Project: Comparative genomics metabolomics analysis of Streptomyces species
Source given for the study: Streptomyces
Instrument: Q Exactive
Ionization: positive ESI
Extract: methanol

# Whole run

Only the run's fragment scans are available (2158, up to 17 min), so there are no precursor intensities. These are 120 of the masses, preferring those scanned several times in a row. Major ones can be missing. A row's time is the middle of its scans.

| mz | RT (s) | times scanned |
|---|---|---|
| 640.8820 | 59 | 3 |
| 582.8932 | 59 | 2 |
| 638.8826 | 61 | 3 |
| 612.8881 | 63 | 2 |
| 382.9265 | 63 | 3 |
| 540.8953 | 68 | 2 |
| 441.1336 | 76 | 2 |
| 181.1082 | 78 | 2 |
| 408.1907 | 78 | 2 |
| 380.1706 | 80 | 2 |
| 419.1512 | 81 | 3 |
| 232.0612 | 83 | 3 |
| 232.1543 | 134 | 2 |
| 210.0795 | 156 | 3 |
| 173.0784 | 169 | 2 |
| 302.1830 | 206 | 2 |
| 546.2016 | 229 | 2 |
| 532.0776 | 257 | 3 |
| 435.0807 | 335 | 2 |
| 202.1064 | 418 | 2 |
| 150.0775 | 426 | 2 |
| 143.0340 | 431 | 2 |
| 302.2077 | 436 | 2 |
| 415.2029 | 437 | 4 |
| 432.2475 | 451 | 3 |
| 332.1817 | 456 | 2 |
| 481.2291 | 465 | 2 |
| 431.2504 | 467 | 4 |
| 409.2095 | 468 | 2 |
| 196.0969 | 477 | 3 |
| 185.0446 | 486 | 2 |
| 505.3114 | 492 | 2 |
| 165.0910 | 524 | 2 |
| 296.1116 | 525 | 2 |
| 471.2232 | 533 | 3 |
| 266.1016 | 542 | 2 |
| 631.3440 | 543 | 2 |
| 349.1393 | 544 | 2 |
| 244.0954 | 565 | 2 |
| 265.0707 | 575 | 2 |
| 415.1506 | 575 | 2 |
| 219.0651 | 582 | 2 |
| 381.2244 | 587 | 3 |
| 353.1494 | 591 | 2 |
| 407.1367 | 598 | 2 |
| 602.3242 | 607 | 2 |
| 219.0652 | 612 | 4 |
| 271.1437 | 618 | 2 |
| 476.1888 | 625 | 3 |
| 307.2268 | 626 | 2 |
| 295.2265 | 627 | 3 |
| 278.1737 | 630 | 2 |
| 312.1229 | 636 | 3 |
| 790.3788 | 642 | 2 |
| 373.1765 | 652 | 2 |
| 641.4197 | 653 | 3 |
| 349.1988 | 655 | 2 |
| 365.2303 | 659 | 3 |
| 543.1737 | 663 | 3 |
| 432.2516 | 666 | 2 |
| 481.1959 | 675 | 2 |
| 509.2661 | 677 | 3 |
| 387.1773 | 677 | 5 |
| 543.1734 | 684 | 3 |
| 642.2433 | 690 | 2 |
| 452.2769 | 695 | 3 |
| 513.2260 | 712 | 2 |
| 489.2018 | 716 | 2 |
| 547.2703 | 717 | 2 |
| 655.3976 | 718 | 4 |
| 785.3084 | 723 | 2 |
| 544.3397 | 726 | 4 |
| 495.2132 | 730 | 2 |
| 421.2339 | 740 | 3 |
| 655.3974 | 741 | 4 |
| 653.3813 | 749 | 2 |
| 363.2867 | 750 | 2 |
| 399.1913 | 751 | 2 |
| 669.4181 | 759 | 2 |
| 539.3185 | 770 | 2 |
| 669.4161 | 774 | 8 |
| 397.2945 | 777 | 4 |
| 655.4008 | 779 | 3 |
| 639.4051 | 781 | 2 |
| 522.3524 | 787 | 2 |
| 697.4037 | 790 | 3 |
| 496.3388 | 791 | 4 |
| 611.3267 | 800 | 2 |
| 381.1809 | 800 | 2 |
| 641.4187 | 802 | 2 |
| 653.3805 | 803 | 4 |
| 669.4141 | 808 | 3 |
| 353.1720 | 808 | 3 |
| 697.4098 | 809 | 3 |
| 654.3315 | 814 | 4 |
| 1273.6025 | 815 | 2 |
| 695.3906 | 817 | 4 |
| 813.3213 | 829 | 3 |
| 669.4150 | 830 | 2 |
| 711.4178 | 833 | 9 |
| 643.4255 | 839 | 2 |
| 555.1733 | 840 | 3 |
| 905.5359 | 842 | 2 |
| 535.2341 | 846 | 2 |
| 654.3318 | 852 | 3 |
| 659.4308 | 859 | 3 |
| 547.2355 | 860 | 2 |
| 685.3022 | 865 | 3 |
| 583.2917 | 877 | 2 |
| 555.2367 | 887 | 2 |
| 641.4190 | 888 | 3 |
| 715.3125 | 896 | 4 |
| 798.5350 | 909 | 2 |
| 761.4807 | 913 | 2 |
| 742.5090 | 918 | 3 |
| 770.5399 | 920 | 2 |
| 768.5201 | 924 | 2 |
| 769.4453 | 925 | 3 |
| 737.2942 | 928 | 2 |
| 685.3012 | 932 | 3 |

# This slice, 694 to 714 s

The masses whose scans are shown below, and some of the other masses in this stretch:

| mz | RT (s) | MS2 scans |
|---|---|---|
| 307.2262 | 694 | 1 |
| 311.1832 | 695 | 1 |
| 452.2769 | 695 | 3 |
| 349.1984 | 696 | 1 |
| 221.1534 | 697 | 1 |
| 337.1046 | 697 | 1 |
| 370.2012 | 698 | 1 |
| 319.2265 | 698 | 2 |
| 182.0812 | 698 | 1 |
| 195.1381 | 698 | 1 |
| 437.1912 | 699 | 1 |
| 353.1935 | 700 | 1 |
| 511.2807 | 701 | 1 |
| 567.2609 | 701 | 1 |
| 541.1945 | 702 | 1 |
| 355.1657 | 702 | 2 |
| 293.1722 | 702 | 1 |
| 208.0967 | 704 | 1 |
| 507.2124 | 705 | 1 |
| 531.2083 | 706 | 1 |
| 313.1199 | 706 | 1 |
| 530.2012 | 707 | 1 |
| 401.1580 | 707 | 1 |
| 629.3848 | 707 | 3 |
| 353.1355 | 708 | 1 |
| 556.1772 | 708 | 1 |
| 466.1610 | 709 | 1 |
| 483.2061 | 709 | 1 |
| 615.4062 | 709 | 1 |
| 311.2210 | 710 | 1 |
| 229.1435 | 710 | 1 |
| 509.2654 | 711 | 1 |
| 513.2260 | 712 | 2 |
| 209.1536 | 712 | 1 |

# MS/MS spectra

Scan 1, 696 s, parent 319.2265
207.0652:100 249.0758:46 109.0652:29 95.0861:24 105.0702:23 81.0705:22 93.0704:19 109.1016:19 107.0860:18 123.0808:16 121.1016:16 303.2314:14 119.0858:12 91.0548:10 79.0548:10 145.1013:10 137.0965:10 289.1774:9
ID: Likely formula C20H30O3 ([M+H]+, ion C20H31O3+). Confidence 0.85.
Possible structures for C20H30O3 [M+H]+ (probability): 0.17 Steviol, C=C1CC23CCC4C(C)(C(=O)O)CCCC4(C)C2CCC1(O)C3 | 0.83 none of these

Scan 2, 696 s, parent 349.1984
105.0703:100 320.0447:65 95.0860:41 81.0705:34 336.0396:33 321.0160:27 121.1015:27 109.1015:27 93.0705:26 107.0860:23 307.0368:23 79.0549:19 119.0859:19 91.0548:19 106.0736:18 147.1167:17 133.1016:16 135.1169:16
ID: Ion formula probably C18H30NaO5+. This spectrum alone may not be enough to confirm it. Confidence 0.62.

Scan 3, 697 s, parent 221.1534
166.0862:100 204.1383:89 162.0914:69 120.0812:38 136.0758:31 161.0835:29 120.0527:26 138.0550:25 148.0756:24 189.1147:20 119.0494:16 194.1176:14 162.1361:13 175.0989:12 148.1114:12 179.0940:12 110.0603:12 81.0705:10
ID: By mass alone: 162.0914 C10H12NO+, 148.0756 C9H10NO+, 81.0705 C6H9+.

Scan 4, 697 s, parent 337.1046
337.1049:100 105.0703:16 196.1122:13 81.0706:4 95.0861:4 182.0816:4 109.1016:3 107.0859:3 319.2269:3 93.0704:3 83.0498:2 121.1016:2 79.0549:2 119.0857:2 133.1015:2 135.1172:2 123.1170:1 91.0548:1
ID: Ion formula probably C18H18NaO5+. Confidence 0.67.

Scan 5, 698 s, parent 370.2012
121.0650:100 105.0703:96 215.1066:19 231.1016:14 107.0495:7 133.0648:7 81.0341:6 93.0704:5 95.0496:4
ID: The ion is C22H28NO4+. Confidence 0.96.

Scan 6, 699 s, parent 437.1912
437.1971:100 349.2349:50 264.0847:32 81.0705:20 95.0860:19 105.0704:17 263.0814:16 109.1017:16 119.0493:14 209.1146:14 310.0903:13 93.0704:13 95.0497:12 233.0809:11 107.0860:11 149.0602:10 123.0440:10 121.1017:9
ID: By mass alone: 109.1017 C8H13+, 105.0704 C8H9+, 95.0860 C7H11+, 93.0704 C7H9+, 81.0705 C6H9+.

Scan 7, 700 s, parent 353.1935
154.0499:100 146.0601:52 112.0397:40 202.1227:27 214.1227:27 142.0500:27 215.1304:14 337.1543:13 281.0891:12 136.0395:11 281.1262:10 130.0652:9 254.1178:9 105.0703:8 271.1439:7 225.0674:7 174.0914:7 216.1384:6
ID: By mass alone: 146.0601 C9H8NO+, 142.0500 C6H8NO3+, 130.0652 C9H8N+, 112.0397 C5H6NO2+, 105.0703 C8H9+.

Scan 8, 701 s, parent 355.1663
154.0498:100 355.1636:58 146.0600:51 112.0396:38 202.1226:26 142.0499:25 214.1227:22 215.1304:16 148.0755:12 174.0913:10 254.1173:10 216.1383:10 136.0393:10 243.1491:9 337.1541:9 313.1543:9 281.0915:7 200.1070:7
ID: By mass alone: 174.0913 C11H12NO+, 154.0498 C7H8NO3+, 146.0600 C9H8NO+, 142.0499 C6H8NO3+, 112.0396 C5H6NO2+. Ranked ion formulas (unconfirmed): C20H23N2O4+, score 0.72; C15H28N2NaO4S+, score 0.10. The first would be C20H22N2O4 as [M+H]+.

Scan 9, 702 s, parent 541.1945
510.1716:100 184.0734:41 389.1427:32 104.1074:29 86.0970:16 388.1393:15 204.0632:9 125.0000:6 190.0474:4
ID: By mass alone: 104.1074 C5H14NO+, 86.0970 C5H12N+.

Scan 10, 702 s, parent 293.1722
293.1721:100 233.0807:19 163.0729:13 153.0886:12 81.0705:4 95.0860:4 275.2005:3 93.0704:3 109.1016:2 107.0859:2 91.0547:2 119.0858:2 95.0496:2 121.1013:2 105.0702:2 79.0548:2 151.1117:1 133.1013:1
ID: Likely formula C15H26O4 ([M+Na]+, ion C15H26NaO4+). Confidence 0.94.

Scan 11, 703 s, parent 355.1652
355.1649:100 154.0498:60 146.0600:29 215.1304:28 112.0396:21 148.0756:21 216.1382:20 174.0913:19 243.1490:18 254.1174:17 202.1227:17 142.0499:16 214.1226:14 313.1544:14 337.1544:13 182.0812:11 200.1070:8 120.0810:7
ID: Ion formula probably C20H23N2O4+. May be an in-source fragment. Confidence 0.72.

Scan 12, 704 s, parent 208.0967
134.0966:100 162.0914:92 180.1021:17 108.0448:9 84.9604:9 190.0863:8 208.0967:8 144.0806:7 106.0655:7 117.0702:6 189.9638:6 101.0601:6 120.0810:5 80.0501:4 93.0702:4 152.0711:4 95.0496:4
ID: The ion is C11H14NO3+. Confidence 0.99.
Possible structures for C11H13NO3 [M+H]+ (probability): 0.12 CC(C)C1C(=O)OCc2ccc(C=O)n21 | 0.88 none of these

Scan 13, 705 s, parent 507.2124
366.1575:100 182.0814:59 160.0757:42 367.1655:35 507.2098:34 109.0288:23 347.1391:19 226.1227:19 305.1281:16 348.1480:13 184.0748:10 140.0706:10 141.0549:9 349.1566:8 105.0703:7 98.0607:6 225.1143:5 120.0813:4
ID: Ion formula probably C28H31N2O7+. This ion alone may not settle the call. Confidence 0.58.

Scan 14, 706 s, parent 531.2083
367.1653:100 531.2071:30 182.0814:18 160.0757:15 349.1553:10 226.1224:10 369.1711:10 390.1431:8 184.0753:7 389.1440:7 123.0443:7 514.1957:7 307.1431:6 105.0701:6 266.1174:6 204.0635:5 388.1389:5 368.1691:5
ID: By mass alone: 160.0757 C10H10NO+, 123.0443 C7H7O2+, 105.0701 C8H9+. Ranked ion formulas (unconfirmed): C25H31N4O9+, score 0.12.

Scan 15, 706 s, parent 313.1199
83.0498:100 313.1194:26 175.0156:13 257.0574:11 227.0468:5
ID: Mass differences fit C4H8 to 257.0574. By mass alone: 83.0498 C5H7O+. Ranked ion formulas (unconfirmed): C15H22O5P+, score 0.58; C20H18NaO2+, score 0.11. The first would be C15H21O5P as [M+H]+.

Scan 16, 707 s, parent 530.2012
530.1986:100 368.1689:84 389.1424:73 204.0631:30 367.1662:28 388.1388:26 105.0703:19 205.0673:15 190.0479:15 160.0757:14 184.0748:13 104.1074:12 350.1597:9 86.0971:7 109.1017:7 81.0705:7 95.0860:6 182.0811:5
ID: By mass alone: 160.0757 C10H10NO+, 109.1017 C8H13+, 105.0703 C8H9+, 104.1074 C5H14NO+, 86.0971 C5H12N+.

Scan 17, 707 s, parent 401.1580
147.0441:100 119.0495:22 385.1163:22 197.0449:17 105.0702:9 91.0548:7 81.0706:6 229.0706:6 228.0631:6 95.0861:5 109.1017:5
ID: By mass alone: 105.0702 C8H9+, 95.0861 C7H11+, 91.0548 C7H7+, 81.0706 C6H9+. Ranked ion formulas (unconfirmed): C20H26NaO7+, score 0.08.

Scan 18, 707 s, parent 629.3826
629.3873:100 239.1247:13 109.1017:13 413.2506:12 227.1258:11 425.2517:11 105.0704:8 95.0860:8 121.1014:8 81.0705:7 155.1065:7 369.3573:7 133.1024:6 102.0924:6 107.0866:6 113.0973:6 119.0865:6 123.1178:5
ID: By mass alone: 121.1014 C9H13+, 109.1017 C8H13+, 105.0704 C8H9+, 95.0860 C7H11+, 81.0705 C6H9+.

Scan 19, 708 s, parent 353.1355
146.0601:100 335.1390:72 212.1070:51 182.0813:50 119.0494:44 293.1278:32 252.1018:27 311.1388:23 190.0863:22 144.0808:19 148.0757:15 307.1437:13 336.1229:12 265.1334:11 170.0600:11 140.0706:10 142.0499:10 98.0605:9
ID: Ion formula probably C19H22NaO5+. A better scan would help confirm this.

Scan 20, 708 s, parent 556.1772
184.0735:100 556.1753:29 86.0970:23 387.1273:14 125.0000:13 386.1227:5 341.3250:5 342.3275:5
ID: By mass alone: 86.0970 C5H12N+. Ranked ion formulas (unconfirmed): C26H31NNaO11+, score 0.19.

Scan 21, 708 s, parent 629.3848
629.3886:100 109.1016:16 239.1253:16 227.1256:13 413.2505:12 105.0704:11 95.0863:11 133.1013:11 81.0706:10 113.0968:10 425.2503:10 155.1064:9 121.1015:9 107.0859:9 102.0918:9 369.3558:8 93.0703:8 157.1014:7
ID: By mass alone: 133.1013 C10H13+, 121.1015 C9H13+, 113.0968 C7H13O+, 109.1016 C8H13+, 105.0704 C8H9+.

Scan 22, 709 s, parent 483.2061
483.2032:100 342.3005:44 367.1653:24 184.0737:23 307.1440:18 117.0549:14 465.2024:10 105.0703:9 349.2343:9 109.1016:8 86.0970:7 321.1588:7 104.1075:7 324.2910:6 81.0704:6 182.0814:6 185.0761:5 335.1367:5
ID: By mass alone: 117.0549 C5H9O3+, 109.1016 C8H13+, 105.0703 C8H9+, 104.1075 C5H14NO+, 86.0970 C5H12N+.

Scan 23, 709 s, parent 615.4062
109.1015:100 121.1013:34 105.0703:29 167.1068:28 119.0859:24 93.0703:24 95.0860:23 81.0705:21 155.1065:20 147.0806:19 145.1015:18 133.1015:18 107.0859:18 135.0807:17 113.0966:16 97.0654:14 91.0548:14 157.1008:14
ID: Likely formula C40H54O5 ([M+H]+, ion C40H55O5+). Confidence 0.93. Class: Prenol lipids.

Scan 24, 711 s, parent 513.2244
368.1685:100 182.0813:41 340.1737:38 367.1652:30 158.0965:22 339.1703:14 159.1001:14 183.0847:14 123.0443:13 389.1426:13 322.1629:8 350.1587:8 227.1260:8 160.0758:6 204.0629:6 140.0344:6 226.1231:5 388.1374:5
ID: By mass alone: 160.0758 C10H10NO+, 158.0965 C11H12N+, 140.0344 C6H6NO3+, 123.0443 C7H7O2+.

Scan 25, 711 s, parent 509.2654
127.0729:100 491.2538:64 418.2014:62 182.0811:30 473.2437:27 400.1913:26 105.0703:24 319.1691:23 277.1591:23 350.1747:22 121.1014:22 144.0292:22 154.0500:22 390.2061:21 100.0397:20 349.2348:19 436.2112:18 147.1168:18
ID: Likely formula C29H36N2O6 ([M+H]+, ion C29H37N2O6+). Confidence 0.83.

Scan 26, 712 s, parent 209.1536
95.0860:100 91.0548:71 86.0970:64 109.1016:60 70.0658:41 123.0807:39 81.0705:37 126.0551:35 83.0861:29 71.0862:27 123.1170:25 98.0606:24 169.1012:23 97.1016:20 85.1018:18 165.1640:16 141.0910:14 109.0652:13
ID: Mass differences fit CO2 to 165.1640, C5H8 to 141.0910. By mass alone: 123.0807 C8H11O+, 109.1016 C8H13+, 95.0860 C7H11+, 91.0548 C7H7+, 86.0970 C5H12N+.

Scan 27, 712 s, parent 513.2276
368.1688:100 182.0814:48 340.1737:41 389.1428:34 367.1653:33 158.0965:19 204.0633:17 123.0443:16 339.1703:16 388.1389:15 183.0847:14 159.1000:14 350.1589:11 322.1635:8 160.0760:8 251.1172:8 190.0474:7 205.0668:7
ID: By mass alone: 158.0965 C11H12N+, 123.0443 C7H7O2+.

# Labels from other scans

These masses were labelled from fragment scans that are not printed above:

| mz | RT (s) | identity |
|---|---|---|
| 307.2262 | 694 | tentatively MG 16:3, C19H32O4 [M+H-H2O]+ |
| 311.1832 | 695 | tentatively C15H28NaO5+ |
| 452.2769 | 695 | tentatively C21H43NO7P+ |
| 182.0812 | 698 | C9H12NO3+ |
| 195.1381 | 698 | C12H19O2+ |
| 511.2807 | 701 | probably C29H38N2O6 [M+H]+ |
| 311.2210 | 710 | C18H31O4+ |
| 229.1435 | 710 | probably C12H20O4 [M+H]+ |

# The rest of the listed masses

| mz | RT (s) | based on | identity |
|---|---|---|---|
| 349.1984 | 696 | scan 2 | tentatively C18H30NaO5+ |
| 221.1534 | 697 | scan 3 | unlabelled |
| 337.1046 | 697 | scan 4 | tentatively C18H18NaO5+ |
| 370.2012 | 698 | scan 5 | C22H28NO4+ |
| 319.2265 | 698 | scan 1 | probably C20H30O3 [M+H]+ |
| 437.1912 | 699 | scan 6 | unlabelled |
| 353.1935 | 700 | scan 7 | unlabelled |
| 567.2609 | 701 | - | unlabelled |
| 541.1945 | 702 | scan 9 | unlabelled |
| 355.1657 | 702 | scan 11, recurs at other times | tentatively C20H23N2O4+ (perhaps background, or a peak's tail) |
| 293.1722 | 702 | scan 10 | probably C15H26O4 [M+Na]+ |
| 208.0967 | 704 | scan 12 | C11H14NO3+ |
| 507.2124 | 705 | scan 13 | tentatively C28H31N2O7+ |
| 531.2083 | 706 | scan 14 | unlabelled |
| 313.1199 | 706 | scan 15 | unlabelled |
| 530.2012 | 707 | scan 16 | unlabelled |
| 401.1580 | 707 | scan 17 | unlabelled |
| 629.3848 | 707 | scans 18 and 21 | unlabelled |
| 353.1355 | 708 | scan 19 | tentatively C19H22NaO5+ |
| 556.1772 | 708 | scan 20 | unlabelled |
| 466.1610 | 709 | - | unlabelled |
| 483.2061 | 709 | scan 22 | unlabelled |
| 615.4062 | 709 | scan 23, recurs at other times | probably C40H54O5 [M+H]+ (perhaps background, or a peak's tail) |
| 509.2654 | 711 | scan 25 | probably C29H36N2O6 [M+H]+ |
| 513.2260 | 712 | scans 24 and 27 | unlabelled |
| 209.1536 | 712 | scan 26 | unlabelled |